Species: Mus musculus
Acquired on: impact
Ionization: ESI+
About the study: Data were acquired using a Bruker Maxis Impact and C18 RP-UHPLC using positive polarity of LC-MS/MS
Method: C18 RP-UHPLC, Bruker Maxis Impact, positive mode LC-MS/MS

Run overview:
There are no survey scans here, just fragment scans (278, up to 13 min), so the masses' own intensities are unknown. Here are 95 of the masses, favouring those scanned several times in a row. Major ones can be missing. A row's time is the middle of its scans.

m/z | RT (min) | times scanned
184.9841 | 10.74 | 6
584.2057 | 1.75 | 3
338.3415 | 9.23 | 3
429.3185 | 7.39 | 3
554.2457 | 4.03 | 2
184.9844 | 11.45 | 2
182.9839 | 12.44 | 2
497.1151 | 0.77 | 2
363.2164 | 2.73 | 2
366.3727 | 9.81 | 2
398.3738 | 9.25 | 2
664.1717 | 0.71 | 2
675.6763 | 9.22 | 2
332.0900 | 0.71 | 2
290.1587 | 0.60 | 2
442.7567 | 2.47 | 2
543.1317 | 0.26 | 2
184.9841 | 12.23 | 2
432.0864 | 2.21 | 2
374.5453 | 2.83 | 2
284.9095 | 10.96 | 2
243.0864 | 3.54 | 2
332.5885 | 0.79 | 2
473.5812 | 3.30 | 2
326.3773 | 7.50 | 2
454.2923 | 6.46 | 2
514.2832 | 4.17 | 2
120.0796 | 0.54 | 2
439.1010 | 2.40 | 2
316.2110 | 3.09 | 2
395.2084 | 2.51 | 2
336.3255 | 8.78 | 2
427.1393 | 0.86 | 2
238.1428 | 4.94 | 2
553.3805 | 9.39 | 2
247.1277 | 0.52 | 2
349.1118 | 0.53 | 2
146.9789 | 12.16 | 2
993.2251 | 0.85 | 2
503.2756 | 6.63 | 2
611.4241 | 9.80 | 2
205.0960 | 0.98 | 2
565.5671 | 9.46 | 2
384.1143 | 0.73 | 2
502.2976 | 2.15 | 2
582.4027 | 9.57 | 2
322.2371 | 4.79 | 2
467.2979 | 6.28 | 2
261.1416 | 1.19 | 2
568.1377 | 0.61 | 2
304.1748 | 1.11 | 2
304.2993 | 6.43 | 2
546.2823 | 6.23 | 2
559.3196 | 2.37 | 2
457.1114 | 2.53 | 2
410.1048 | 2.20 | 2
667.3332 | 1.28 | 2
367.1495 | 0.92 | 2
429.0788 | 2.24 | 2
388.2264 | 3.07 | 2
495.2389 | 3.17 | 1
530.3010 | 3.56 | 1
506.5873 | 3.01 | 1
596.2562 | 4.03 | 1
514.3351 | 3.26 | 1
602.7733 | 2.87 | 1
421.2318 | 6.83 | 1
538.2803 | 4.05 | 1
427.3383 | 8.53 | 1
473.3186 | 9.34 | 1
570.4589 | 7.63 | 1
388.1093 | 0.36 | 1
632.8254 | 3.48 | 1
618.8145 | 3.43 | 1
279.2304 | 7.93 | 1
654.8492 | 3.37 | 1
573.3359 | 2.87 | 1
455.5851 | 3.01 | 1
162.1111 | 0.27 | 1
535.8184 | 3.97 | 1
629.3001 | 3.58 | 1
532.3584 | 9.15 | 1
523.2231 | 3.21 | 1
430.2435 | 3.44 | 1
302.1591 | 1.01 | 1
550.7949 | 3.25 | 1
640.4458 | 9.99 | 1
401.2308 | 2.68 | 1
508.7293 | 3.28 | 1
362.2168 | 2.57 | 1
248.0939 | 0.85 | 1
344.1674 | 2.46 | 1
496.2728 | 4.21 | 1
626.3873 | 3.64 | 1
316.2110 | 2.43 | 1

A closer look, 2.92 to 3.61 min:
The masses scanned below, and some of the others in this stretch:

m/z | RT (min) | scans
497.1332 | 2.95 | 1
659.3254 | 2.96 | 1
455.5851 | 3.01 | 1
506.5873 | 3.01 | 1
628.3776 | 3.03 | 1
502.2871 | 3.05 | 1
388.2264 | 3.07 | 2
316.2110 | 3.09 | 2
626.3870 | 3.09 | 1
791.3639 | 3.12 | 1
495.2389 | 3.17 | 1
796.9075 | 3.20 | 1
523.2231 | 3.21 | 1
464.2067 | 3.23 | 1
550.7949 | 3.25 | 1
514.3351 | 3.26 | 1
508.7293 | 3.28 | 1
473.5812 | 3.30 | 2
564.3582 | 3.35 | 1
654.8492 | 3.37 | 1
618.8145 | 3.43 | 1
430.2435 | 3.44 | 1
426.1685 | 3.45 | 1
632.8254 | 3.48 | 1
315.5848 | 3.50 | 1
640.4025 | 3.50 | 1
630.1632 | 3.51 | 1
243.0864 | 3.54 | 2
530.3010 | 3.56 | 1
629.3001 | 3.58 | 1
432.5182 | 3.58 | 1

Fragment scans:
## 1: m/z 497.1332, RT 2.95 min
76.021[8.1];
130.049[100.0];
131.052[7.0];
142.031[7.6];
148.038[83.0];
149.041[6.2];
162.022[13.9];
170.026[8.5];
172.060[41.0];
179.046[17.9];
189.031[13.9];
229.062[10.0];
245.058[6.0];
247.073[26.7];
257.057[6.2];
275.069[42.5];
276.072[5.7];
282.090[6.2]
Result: Likely formula C20H24N4O9S ([M+H]+, ion C20H25N4O9S+). (p = 0.81). Likely class: Carboxylic acids and derivatives.
Fragment ions:
- m/z 76.021 C2H6NS+
- m/z 130.049 C5H8NO3+
- m/z 142.031 C6H8NOS+
- m/z 148.038 C8H6NO2+
- m/z 162.022 C5H8NO3S+
- m/z 170.026 C7H8NO2S+
- m/z 172.060 C7H10NO4+
Structure candidates for C20H24N4O9S [M+H]+, most likely first:
- CC(=O)NC(CCC(=O)NC(CSC(=O)c1ccccc1NC=O)C(=O)NCC(=O)O)C(=O)O (in silico) (0.10)
- something else (0.90)

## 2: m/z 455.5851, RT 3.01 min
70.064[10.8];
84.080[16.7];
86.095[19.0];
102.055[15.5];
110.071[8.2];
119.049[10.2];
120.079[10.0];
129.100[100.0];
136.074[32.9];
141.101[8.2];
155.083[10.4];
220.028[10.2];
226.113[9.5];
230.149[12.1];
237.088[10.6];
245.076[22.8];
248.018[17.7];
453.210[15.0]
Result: By mass alone: 102.055 C4H8NO2+, 86.095 C5H12N+, 84.080 C5H10N+, 70.064 C4H8N+. Commonly read as 86.095 (leucine or isoleucine immonium), 84.080 (lysine or pipecolate immonium), though other structures fit. No confident formula. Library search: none.

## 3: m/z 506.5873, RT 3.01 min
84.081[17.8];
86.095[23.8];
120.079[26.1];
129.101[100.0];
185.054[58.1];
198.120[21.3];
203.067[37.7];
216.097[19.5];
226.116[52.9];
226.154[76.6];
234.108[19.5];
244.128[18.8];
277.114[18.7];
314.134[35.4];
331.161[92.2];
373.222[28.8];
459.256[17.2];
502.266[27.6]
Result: By mass alone: 86.095 C5H12N+, 84.081 C5H10N+. Commonly read as 86.095 (leucine or isoleucine immonium), 84.081 (lysine or pipecolate immonium), though other structures fit. No confident formula. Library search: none.

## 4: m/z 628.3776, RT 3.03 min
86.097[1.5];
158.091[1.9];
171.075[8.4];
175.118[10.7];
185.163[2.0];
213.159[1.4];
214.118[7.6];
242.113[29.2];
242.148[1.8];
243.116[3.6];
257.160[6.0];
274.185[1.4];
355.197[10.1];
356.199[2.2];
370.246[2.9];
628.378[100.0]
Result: Likely formula C27H49N9O8 ([M+H]+, ion C27H50N9O8+). (p = 0.81). Likely class: Carboxylic acids and derivatives.
Fragment ions:
- m/z 86.097 C5H12N+
- m/z 158.091 C6H12N3O2+
- m/z 171.075 C7H11N2O3+
- m/z 175.118 C6H15N4O2+
- m/z 185.163 C10H21N2O+
- m/z 213.159 C11H21N2O2+
- m/z 214.118 C9H16N3O3+
- m/z 242.148 C11H20N3O3+
- m/z 274.185 C11H24N5O3+
- m/z 355.197 C16H27N4O5+
- m/z 370.246 C22H32N3O2+
- m/z 628.378 C27H50N9O8+ precursor

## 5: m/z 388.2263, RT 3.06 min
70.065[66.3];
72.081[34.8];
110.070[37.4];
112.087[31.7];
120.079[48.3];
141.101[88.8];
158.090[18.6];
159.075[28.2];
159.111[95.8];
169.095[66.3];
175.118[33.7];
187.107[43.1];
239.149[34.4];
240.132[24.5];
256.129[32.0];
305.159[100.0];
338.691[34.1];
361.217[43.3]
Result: By mass alone: 159.075 C6H11N2O3+, 120.079 C8H10N+, 72.081 C4H10N+, 70.065 C4H8N+. Commonly read as 120.079 (phenylalanine immonium), 70.065 (proline immonium), though other structures fit. No confident formula. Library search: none.

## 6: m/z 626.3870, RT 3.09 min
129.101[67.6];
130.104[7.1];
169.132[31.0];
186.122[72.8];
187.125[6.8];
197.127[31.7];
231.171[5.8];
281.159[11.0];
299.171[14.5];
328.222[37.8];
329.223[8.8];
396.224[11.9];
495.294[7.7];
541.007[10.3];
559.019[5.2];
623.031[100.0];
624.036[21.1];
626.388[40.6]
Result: Likely formula C29H51N7O8 ([M+H]+, ion C29H52N7O8+). (p = 0.90).
Fragment ions:
- m/z 129.101 C6H13N2O+
- m/z 169.132 C9H17N2O+
- m/z 186.122 C8H16N3O2+
- m/z 197.127 C10H17N2O2+
- m/z 396.224 C18H30N5O5+
- m/z 626.388 C29H52N7O8+ precursor

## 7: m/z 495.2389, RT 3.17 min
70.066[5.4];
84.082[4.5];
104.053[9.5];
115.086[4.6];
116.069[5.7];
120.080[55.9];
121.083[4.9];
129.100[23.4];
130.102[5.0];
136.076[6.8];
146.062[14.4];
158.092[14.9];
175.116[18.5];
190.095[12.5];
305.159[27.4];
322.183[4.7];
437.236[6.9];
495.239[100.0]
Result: By mass alone: 136.076 C8H10NO+, 120.080 C8H10N+, 116.069 C5H10NO2+, 115.086 C5H11N2O+, 70.066 C4H8N+. Commonly read as 120.080 (phenylalanine immonium), though other structures fit. No confident formula. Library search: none.

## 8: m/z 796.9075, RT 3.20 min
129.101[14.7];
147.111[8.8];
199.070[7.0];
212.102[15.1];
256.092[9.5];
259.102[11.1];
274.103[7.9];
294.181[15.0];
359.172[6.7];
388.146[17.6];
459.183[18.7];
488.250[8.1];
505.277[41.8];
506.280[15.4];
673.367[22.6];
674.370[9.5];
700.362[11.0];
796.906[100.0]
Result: By mass alone: 147.111 C6H15N2O2+. No confident formula. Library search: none.

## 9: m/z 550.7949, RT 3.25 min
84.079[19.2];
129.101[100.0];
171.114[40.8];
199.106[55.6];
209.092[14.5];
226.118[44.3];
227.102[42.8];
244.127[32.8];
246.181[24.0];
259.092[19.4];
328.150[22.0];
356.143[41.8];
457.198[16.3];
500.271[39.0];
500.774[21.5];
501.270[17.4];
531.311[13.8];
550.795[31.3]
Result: By mass alone: 84.079 C5H10N+. Commonly read as 84.079 (lysine or pipecolate immonium), though other structures fit. No confident formula. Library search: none.

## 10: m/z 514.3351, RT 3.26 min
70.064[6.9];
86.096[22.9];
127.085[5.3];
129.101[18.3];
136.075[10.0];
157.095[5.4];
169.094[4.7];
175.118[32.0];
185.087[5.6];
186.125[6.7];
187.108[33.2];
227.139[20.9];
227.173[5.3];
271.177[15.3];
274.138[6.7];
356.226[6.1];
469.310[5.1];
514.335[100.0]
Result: Precursor loses CH3NO to 469.310. By mass alone: 86.096 C5H12N+, 70.064 C4H8N+. Commonly read as 86.096 (leucine or isoleucine immonium), 70.064 (proline immonium), though other structures fit. No confident formula. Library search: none.

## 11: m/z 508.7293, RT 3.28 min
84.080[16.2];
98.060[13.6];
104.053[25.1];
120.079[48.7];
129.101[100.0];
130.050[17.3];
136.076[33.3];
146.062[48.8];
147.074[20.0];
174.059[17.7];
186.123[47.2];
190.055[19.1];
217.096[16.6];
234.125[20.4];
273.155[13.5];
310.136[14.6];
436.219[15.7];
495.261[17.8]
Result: By mass alone: 147.074 C5H11N2O3+, 136.076 C8H10NO+, 120.079 C8H10N+, 84.080 C5H10N+. Commonly read as 136.076 (tyrosine immonium), 120.079 (phenylalanine immonium), 84.080 (lysine or pipecolate immonium), though other structures fit. No confident formula. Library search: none.

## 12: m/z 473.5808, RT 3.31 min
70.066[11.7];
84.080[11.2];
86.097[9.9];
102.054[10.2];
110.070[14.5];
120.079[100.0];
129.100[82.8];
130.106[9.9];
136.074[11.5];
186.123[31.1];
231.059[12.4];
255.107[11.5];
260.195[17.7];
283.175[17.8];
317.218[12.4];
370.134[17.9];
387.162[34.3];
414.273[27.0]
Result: By mass alone: 102.054 C4H8NO2+, 86.097 C5H12N+, 84.080 C5H10N+, 70.066 C4H8N+. No confident formula. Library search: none.

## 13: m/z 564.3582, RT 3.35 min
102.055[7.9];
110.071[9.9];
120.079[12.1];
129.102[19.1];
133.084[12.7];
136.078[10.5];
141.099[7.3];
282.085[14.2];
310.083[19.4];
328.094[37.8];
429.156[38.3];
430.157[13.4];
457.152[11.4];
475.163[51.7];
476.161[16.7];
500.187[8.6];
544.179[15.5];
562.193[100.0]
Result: Ion formula C24H54NO13+; adduct and structure open. This scan alone may not settle the call. Much of the strong signal is not assigned to this ion.

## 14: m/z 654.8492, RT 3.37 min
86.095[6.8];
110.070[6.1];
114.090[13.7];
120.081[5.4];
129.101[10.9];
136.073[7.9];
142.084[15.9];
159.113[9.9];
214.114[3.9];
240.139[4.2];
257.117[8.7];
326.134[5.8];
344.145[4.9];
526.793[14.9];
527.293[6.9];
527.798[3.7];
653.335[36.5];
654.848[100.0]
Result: By mass alone: 120.081 C8H10N+, 86.095 C5H12N+. Commonly read as 86.095 (leucine or isoleucine immonium), though other structures fit. No confident formula. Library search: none.

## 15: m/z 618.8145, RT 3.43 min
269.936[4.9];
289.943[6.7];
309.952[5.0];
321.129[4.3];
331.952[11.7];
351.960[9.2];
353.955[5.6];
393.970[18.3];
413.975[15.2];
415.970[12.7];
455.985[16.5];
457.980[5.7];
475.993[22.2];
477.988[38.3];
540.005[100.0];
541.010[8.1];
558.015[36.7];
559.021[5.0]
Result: Reads as inorganic or metal-containing ion. (p = 0.80)

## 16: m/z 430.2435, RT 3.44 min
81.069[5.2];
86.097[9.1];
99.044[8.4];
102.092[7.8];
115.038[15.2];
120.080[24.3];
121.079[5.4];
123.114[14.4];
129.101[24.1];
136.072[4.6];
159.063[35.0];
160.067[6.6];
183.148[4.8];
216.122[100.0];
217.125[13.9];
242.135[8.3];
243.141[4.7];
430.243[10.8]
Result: Likely COC(=O)CCC(=O)OCCN1C(C)(C)CC(OC(=O)CCC(=O)OC)CC1(C)C (C21H35NO8, [M+H]+). (p = 0.75).
Fragment ions:
- m/z 81.069 C6H9+
- m/z 86.097 C5H12N+
- m/z 99.044 C5H7O2+
- m/z 102.092 C5H12NO+
- m/z 115.038 C5H7O3+ (piece *C(=O)CCC(=O)OC)
- m/z 120.080 C8H10N+
- m/z 216.122 C10H18NO4+
- m/z 242.135 C12H20NO4+
- m/z 430.243 C21H36NO8+ precursor
Structure candidates for C21H35NO8 [M+H]+, most likely first:
- COC(=O)CCC(=O)OCCN1C(C)(C)CC(OC(=O)CCC(=O)OC)CC1(C)C (0.75)
- something else (0.25)

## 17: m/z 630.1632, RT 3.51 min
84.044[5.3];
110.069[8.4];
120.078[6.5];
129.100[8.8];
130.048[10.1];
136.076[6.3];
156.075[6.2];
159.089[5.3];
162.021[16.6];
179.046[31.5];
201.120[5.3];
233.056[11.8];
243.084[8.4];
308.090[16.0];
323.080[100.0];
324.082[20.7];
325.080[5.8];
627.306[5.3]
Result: By mass alone: 136.076 C8H10NO+, 130.048 C5H8NO3+, 84.044 C4H6NO+. No confident formula. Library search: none.

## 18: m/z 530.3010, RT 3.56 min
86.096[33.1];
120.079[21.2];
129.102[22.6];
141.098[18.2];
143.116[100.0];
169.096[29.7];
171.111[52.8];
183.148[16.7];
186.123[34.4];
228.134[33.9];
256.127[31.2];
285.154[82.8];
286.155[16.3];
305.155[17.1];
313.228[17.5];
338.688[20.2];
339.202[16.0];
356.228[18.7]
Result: By mass alone: 86.096 C5H12N+. Commonly read as 86.096 (leucine or isoleucine immonium), though other structures fit. No confident formula. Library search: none.

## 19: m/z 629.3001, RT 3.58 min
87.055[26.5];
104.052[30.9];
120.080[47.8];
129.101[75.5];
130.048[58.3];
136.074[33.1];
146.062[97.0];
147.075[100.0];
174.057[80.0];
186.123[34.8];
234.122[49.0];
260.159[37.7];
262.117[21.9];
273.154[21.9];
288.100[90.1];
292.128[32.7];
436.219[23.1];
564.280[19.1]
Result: By mass alone: 130.048 C5H8NO3+, 120.080 C8H10N+, 87.055 C3H7N2O+. Commonly read as 120.080 (phenylalanine immonium), though other structures fit. No confident formula. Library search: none.

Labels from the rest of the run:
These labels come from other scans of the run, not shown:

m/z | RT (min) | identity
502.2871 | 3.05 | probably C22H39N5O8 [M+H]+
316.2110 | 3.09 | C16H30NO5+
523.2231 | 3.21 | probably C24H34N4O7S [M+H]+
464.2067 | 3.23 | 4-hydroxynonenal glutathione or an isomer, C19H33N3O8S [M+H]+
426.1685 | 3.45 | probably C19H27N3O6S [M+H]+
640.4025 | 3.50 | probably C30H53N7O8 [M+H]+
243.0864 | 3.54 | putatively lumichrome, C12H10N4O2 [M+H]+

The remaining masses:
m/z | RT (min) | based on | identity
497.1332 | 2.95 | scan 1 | probably C20H24N4O9S [M+H]+
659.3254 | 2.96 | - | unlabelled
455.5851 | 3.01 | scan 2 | unlabelled
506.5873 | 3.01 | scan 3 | unlabelled
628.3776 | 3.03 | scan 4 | probably C27H49N9O8 [M+H]+
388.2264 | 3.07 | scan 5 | unlabelled
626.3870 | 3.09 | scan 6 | probably C29H51N7O8 [M+H]+
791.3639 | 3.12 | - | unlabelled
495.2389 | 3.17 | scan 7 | unlabelled
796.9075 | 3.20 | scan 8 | unlabelled
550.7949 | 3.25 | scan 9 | unlabelled
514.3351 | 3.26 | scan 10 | unlabelled
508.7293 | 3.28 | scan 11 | unlabelled
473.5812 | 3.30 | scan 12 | unlabelled
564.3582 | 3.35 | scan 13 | probably C24H54NO13+ (the spectrum may be mixed)
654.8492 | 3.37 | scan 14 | unlabelled
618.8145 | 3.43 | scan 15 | probably an inorganic or metal-containing ion
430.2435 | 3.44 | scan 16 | likely COC(=O)CCC(=O)OCCN1C(C)(C)CC(OC(=O)CCC(=O)OC)CC1(C)C, C21H35NO8 [M+H]+, usually a lab contaminant
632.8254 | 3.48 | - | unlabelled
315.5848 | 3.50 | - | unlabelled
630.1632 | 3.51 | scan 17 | unlabelled
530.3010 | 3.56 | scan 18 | unlabelled
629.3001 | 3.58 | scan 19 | unlabelled
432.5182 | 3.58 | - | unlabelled